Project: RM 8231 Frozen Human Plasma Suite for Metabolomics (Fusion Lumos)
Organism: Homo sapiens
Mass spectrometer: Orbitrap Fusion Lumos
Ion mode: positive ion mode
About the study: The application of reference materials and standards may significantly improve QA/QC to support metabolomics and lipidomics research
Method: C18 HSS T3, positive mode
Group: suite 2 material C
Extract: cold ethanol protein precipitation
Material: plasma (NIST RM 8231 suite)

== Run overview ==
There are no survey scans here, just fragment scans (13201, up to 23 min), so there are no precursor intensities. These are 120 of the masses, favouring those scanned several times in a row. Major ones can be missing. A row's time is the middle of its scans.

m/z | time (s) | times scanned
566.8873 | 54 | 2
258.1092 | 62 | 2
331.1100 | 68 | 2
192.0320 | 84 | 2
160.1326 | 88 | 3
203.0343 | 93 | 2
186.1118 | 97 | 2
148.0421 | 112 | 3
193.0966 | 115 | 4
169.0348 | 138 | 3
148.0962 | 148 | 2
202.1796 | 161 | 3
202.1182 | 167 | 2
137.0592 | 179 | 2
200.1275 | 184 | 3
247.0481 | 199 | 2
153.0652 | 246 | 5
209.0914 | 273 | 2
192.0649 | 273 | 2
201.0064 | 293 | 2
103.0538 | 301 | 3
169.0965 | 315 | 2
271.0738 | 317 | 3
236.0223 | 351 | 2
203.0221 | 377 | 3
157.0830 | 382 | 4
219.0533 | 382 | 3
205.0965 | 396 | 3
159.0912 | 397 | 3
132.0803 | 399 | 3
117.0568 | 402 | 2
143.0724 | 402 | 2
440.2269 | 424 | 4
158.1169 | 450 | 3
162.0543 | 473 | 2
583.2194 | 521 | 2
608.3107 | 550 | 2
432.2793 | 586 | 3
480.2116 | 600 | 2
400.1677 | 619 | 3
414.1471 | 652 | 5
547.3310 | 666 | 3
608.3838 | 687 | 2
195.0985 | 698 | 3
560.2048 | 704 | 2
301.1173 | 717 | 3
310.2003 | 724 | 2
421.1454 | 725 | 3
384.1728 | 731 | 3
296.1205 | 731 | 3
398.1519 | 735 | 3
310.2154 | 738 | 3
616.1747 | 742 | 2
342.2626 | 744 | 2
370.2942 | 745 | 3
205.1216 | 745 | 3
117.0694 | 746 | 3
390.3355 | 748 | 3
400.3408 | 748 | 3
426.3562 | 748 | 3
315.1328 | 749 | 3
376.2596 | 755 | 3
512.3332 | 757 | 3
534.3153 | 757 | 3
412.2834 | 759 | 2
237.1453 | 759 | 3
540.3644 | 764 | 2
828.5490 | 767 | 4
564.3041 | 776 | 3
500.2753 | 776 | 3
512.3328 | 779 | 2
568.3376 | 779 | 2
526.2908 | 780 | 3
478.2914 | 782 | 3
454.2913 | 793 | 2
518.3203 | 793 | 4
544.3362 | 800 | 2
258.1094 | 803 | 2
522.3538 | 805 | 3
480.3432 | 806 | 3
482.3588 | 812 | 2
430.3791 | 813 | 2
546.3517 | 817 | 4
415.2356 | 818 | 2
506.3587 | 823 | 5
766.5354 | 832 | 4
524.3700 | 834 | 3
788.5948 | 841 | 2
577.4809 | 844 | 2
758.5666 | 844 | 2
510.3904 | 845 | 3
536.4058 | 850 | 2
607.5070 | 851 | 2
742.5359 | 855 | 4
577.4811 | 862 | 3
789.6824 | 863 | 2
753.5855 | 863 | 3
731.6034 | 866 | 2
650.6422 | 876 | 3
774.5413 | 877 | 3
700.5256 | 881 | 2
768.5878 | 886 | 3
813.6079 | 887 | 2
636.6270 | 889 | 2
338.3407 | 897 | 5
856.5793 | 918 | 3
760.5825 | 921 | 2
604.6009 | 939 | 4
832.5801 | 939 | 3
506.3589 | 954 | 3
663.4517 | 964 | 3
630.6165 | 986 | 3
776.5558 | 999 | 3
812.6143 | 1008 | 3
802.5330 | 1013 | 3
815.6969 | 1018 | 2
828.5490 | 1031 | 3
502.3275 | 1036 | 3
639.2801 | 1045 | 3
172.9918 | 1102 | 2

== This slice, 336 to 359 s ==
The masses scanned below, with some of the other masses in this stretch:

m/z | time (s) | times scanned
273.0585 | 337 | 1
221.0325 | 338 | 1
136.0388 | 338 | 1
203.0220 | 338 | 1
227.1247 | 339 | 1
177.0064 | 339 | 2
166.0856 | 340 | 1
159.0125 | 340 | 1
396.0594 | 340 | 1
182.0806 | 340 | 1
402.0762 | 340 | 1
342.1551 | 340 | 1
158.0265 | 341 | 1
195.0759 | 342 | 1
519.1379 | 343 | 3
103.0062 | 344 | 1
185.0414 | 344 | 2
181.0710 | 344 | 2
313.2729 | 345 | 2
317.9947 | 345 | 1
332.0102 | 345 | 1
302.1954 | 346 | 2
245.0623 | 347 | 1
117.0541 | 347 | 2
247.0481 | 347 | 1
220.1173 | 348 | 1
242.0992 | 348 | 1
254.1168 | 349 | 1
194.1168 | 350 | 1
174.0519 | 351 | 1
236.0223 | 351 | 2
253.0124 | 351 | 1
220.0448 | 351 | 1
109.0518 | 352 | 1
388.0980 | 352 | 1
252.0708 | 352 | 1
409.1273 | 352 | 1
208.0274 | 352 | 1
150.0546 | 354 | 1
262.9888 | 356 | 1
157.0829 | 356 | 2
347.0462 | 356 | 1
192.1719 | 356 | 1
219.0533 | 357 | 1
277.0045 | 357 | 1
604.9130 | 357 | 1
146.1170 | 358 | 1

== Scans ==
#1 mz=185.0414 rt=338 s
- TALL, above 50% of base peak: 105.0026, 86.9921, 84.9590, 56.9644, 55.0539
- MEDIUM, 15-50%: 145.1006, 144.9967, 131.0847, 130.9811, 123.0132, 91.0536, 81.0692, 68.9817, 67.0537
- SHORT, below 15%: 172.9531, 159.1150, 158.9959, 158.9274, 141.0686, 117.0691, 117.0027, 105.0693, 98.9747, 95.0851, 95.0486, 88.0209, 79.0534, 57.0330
Fragments with one fitting formula: 57.0330 C3H5O+, 55.0539 C4H7+. No formula scored well. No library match.

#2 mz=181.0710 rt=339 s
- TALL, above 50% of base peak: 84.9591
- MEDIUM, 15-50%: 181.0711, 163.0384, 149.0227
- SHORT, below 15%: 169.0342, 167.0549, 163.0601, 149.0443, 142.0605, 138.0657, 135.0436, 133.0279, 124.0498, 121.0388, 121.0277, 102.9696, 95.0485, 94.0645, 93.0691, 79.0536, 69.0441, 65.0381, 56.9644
Ion formula probably C7H9N4O2+. This scan alone may not settle the call. Much of the strong signal is not assigned to this ion.

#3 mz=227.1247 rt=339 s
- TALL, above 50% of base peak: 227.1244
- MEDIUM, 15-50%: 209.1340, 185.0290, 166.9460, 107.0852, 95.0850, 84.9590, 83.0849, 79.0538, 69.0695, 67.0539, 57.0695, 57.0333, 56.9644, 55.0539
Ion C10H20NaO4+, likely [M+Na]+ of C10H20O4; structure open. Estimated probability 0.71.
Peak formulas, by exact mass: 55.0539 C4H7+ loss of C6H13NaO4; 57.0333 C3H5O+ loss of C7H15NaO3; 57.0695 C4H9+ loss of C6H11NaO4; 67.0539 C5H7+; 69.0695 C5H9+ loss of C5H11NaO4; 79.0538 C6H7+; 83.0849 C6H11+ loss of C4H9NaO4; 95.0850 C7H11+; 107.0852 C8H11+; 227.1244 C10H20NaO4+ precursor

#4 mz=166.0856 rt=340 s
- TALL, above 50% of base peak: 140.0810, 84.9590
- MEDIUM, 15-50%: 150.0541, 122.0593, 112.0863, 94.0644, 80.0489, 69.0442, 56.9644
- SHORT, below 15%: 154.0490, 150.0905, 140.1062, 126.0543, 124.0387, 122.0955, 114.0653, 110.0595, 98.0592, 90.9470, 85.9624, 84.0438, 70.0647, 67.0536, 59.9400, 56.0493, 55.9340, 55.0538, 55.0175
Composition C9H12NO2+; not identified further. This scan alone may not settle the call. Much of the strong signal is not assigned to this ion.

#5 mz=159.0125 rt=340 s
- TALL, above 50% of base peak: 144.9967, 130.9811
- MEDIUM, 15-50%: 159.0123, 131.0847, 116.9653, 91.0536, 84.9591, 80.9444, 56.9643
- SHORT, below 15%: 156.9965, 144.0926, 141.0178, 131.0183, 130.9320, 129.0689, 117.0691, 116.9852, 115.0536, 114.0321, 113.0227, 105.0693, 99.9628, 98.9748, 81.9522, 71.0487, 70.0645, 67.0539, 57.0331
Neutral losses: CO to 131.0183, C2H4 to 130.9811, C3H6 to 116.9653. Fragments with one fitting formula: 71.0487 C4H7O+, 67.0539 C5H7+, 57.0331 C3H5O+. No formula scored well. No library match.

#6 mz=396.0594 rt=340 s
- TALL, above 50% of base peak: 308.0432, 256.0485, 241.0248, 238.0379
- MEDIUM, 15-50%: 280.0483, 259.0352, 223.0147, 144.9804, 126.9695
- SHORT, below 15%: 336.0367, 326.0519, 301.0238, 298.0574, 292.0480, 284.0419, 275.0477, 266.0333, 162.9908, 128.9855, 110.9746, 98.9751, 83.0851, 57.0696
Fragments with one fitting formula: 83.0851 C6H11+, 57.0696 C4H9+. Candidate ion formulas, none certain: C15H20KNO7P+, score 0.17. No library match.

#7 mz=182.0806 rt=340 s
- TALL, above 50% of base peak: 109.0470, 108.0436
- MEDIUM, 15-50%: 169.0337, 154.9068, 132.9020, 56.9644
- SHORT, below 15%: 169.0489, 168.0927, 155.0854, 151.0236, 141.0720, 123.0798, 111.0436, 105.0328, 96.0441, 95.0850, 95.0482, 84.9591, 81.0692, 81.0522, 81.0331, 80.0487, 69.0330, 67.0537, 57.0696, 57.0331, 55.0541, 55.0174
Ion formula probably C9H12NO3+. Much of the strong signal is not assigned to this ion.

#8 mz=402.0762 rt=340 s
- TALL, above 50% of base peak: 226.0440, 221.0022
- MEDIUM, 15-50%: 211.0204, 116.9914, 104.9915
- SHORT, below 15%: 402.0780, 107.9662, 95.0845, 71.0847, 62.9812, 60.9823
Neutral losses: C6H8O6 to 226.0440. Fragments with one fitting formula: 95.0845 C7H11+. No formula scored well. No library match.

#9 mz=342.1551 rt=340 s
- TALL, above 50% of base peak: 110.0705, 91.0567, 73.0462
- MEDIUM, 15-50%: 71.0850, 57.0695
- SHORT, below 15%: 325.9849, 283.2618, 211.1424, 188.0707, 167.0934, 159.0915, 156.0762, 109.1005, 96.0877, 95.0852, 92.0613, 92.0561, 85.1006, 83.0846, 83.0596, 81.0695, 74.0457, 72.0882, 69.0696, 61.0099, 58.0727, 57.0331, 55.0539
Composition C17H20N5O3+; not identified further. Estimated probability 1.00. Class: Carboxylic acids and derivatives.
Peak formulas, by exact mass: 55.0539 C4H7+; 57.0331 C3H5O+; 57.0695 C4H9+; 71.0850 C5H11+; 81.0695 C6H9+; 83.0846 C6H11+; 85.1006 C6H13+; 95.0852 C7H11+; 109.1005 C8H13+; 110.0705 C5H8N3+; 156.0762 C6H10N3O2+ loss of C11H10N2O

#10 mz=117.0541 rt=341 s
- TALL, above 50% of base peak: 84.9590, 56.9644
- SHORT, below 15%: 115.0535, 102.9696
Ion formula probably C5H9O3+. This spectrum alone may not be enough to confirm it. Much of the strong signal is not assigned to this ion.

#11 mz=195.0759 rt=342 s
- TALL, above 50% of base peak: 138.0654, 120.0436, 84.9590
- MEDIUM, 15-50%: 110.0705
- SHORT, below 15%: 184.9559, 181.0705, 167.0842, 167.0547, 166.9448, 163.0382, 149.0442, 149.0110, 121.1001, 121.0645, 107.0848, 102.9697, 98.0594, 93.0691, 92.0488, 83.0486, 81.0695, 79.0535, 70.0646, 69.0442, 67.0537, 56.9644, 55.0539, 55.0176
Ion C9H11N2O3+, likely [M+H]+ of C9H10N2O3; structure open. Much of the strong signal is not assigned to this ion.

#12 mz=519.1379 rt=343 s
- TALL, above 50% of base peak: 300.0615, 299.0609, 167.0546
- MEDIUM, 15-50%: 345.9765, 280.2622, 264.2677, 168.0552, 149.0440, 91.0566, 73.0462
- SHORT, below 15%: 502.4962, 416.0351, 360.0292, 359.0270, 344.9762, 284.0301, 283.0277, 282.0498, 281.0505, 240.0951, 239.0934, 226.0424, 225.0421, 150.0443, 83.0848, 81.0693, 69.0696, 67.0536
Likely siloxane background ion. This scan alone may not settle the call. Estimated probability 0.93.

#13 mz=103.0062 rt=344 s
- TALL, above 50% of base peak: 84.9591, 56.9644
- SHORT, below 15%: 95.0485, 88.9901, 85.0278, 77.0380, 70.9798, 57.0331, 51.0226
Likely inorganic or metal-containing ion. Estimated probability 0.80.

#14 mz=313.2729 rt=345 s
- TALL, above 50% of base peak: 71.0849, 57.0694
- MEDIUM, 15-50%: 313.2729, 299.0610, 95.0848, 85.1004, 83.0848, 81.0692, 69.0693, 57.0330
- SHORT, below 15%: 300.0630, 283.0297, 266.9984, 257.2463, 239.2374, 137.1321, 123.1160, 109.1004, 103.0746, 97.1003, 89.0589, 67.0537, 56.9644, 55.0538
A weak lead: MG 16:0, C19H38O4, [M+H-H2O]+. Estimated probability 0.63.
Peak formulas, by exact mass: 55.0538 C4H7+; 57.0330 C3H5O+; 57.0694 C4H9+; 67.0537 C5H7+; 69.0693 C5H9+; 71.0849 C5H11+; 81.0692 C6H9+; 83.0848 C6H11+; 85.1004 C6H13+; 95.0848 C7H11+; 97.1003 C7H13+; 109.1004 C8H13+; 123.1160 C9H15+ loss of C10H22O3; 257.2463 C16H33O2+ loss of C3H4O; 313.2729 C19H37O3+ precursor

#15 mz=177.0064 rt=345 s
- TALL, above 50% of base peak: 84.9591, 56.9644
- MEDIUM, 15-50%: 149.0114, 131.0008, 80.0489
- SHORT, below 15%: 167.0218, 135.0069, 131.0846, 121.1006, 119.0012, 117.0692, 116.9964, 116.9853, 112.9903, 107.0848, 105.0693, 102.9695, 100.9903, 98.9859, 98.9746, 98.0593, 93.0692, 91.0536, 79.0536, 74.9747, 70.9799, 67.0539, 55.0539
Probably not a sample metabolite as such: calcium adduct ion, CaC4H9O5+. Estimated probability 0.90.

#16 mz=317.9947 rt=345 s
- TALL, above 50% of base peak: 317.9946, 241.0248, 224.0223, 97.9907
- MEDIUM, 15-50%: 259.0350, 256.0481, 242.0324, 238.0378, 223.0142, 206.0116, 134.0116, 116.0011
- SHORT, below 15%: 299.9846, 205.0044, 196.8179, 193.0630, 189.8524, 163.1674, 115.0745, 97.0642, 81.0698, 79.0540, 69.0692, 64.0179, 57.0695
Neutral losses: SO3 to 238.0378. Fragments with one fitting formula: 115.0745 C6H11O2+, 97.0642 C6H9O+, 81.0698 C6H9+, 79.0540 C6H7+, 69.0692 C5H9+, 64.0179 C4H2N+, 57.0695 C4H9+. No formula scored well. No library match.

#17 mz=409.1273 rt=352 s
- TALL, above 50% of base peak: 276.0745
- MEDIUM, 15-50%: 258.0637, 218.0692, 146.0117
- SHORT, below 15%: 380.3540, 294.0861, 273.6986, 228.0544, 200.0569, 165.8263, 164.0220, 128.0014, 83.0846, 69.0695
Fragments with one fitting formula: 83.0846 C6H11+, 69.0695 C5H9+. No formula scored well. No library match.

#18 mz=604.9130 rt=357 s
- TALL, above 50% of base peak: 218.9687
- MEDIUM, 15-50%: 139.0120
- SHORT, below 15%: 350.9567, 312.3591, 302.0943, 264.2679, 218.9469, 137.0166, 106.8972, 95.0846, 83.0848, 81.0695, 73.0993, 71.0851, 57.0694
Fragments with one fitting formula: 95.0846 C7H11+, 83.0848 C6H11+, 81.0695 C6H9+, 71.0851 C5H11+, 57.0694 C4H9+. No formula scored well. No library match.

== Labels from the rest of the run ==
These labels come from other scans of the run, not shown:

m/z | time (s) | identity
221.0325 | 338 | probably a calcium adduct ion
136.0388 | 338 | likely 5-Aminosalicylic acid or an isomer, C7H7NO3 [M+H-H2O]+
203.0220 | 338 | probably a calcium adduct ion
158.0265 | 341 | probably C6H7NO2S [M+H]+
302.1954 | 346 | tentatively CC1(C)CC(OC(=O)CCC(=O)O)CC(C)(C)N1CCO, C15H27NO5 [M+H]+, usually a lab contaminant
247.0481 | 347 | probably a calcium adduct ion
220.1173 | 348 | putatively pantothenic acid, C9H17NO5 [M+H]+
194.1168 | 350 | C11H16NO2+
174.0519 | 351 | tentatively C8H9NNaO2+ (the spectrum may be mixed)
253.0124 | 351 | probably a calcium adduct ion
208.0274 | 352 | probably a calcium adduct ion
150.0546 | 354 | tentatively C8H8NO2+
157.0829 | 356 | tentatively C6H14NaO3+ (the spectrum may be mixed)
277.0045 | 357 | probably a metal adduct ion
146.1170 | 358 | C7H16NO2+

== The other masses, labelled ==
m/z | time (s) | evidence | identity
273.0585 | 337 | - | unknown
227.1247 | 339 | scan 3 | probably C10H20O4 [M+Na]+
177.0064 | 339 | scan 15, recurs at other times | probably a calcium adduct ion (perhaps background, or a peak's tail)
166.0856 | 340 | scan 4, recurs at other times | probably C9H12NO2+ (the spectrum may be mixed) (perhaps background, or a peak's tail)
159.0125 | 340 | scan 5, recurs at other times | unknown (perhaps background, or a peak's tail)
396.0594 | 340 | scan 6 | unknown
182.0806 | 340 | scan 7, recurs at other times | tentatively C9H12NO3+ (the spectrum may be mixed) (perhaps background, or a peak's tail)
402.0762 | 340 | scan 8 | unknown
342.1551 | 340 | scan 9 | C17H20N5O3+
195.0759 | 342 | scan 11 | probably C9H10N2O3 [M+H]+ (the spectrum may be mixed)
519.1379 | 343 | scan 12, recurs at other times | probably a siloxane background ion (perhaps background, or a peak's tail)
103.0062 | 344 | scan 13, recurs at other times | probably an inorganic or metal-containing ion (perhaps background, or a peak's tail)
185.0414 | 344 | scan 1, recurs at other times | unknown (perhaps background, or a peak's tail)
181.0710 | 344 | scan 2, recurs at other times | tentatively C7H9N4O2+ (the spectrum may be mixed) (perhaps background, or a peak's tail)
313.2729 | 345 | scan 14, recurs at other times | tentatively MG 16:0, C19H38O4 [M+H-H2O]+ (perhaps background, or a peak's tail)
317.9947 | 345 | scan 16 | unknown
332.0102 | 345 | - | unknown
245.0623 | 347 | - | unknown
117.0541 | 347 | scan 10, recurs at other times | tentatively C5H9O3+ (the spectrum may be mixed) (perhaps background, or a peak's tail)
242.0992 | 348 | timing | probably [M+Na]+ of the molecule that gives 220.1173 (putatively pantothenic acid)
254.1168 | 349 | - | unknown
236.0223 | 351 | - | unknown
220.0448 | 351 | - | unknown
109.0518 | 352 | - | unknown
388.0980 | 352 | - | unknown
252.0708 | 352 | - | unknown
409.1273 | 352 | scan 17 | unknown
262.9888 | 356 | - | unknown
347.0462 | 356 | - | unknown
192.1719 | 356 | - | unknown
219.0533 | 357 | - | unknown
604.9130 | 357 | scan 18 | unknown

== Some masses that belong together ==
- At 348 s, 2 masses probably come from one molecule, putatively pantothenic acid (C9H17NO5): 220.1173 [M+H]+ and 242.0992 [M+Na]+.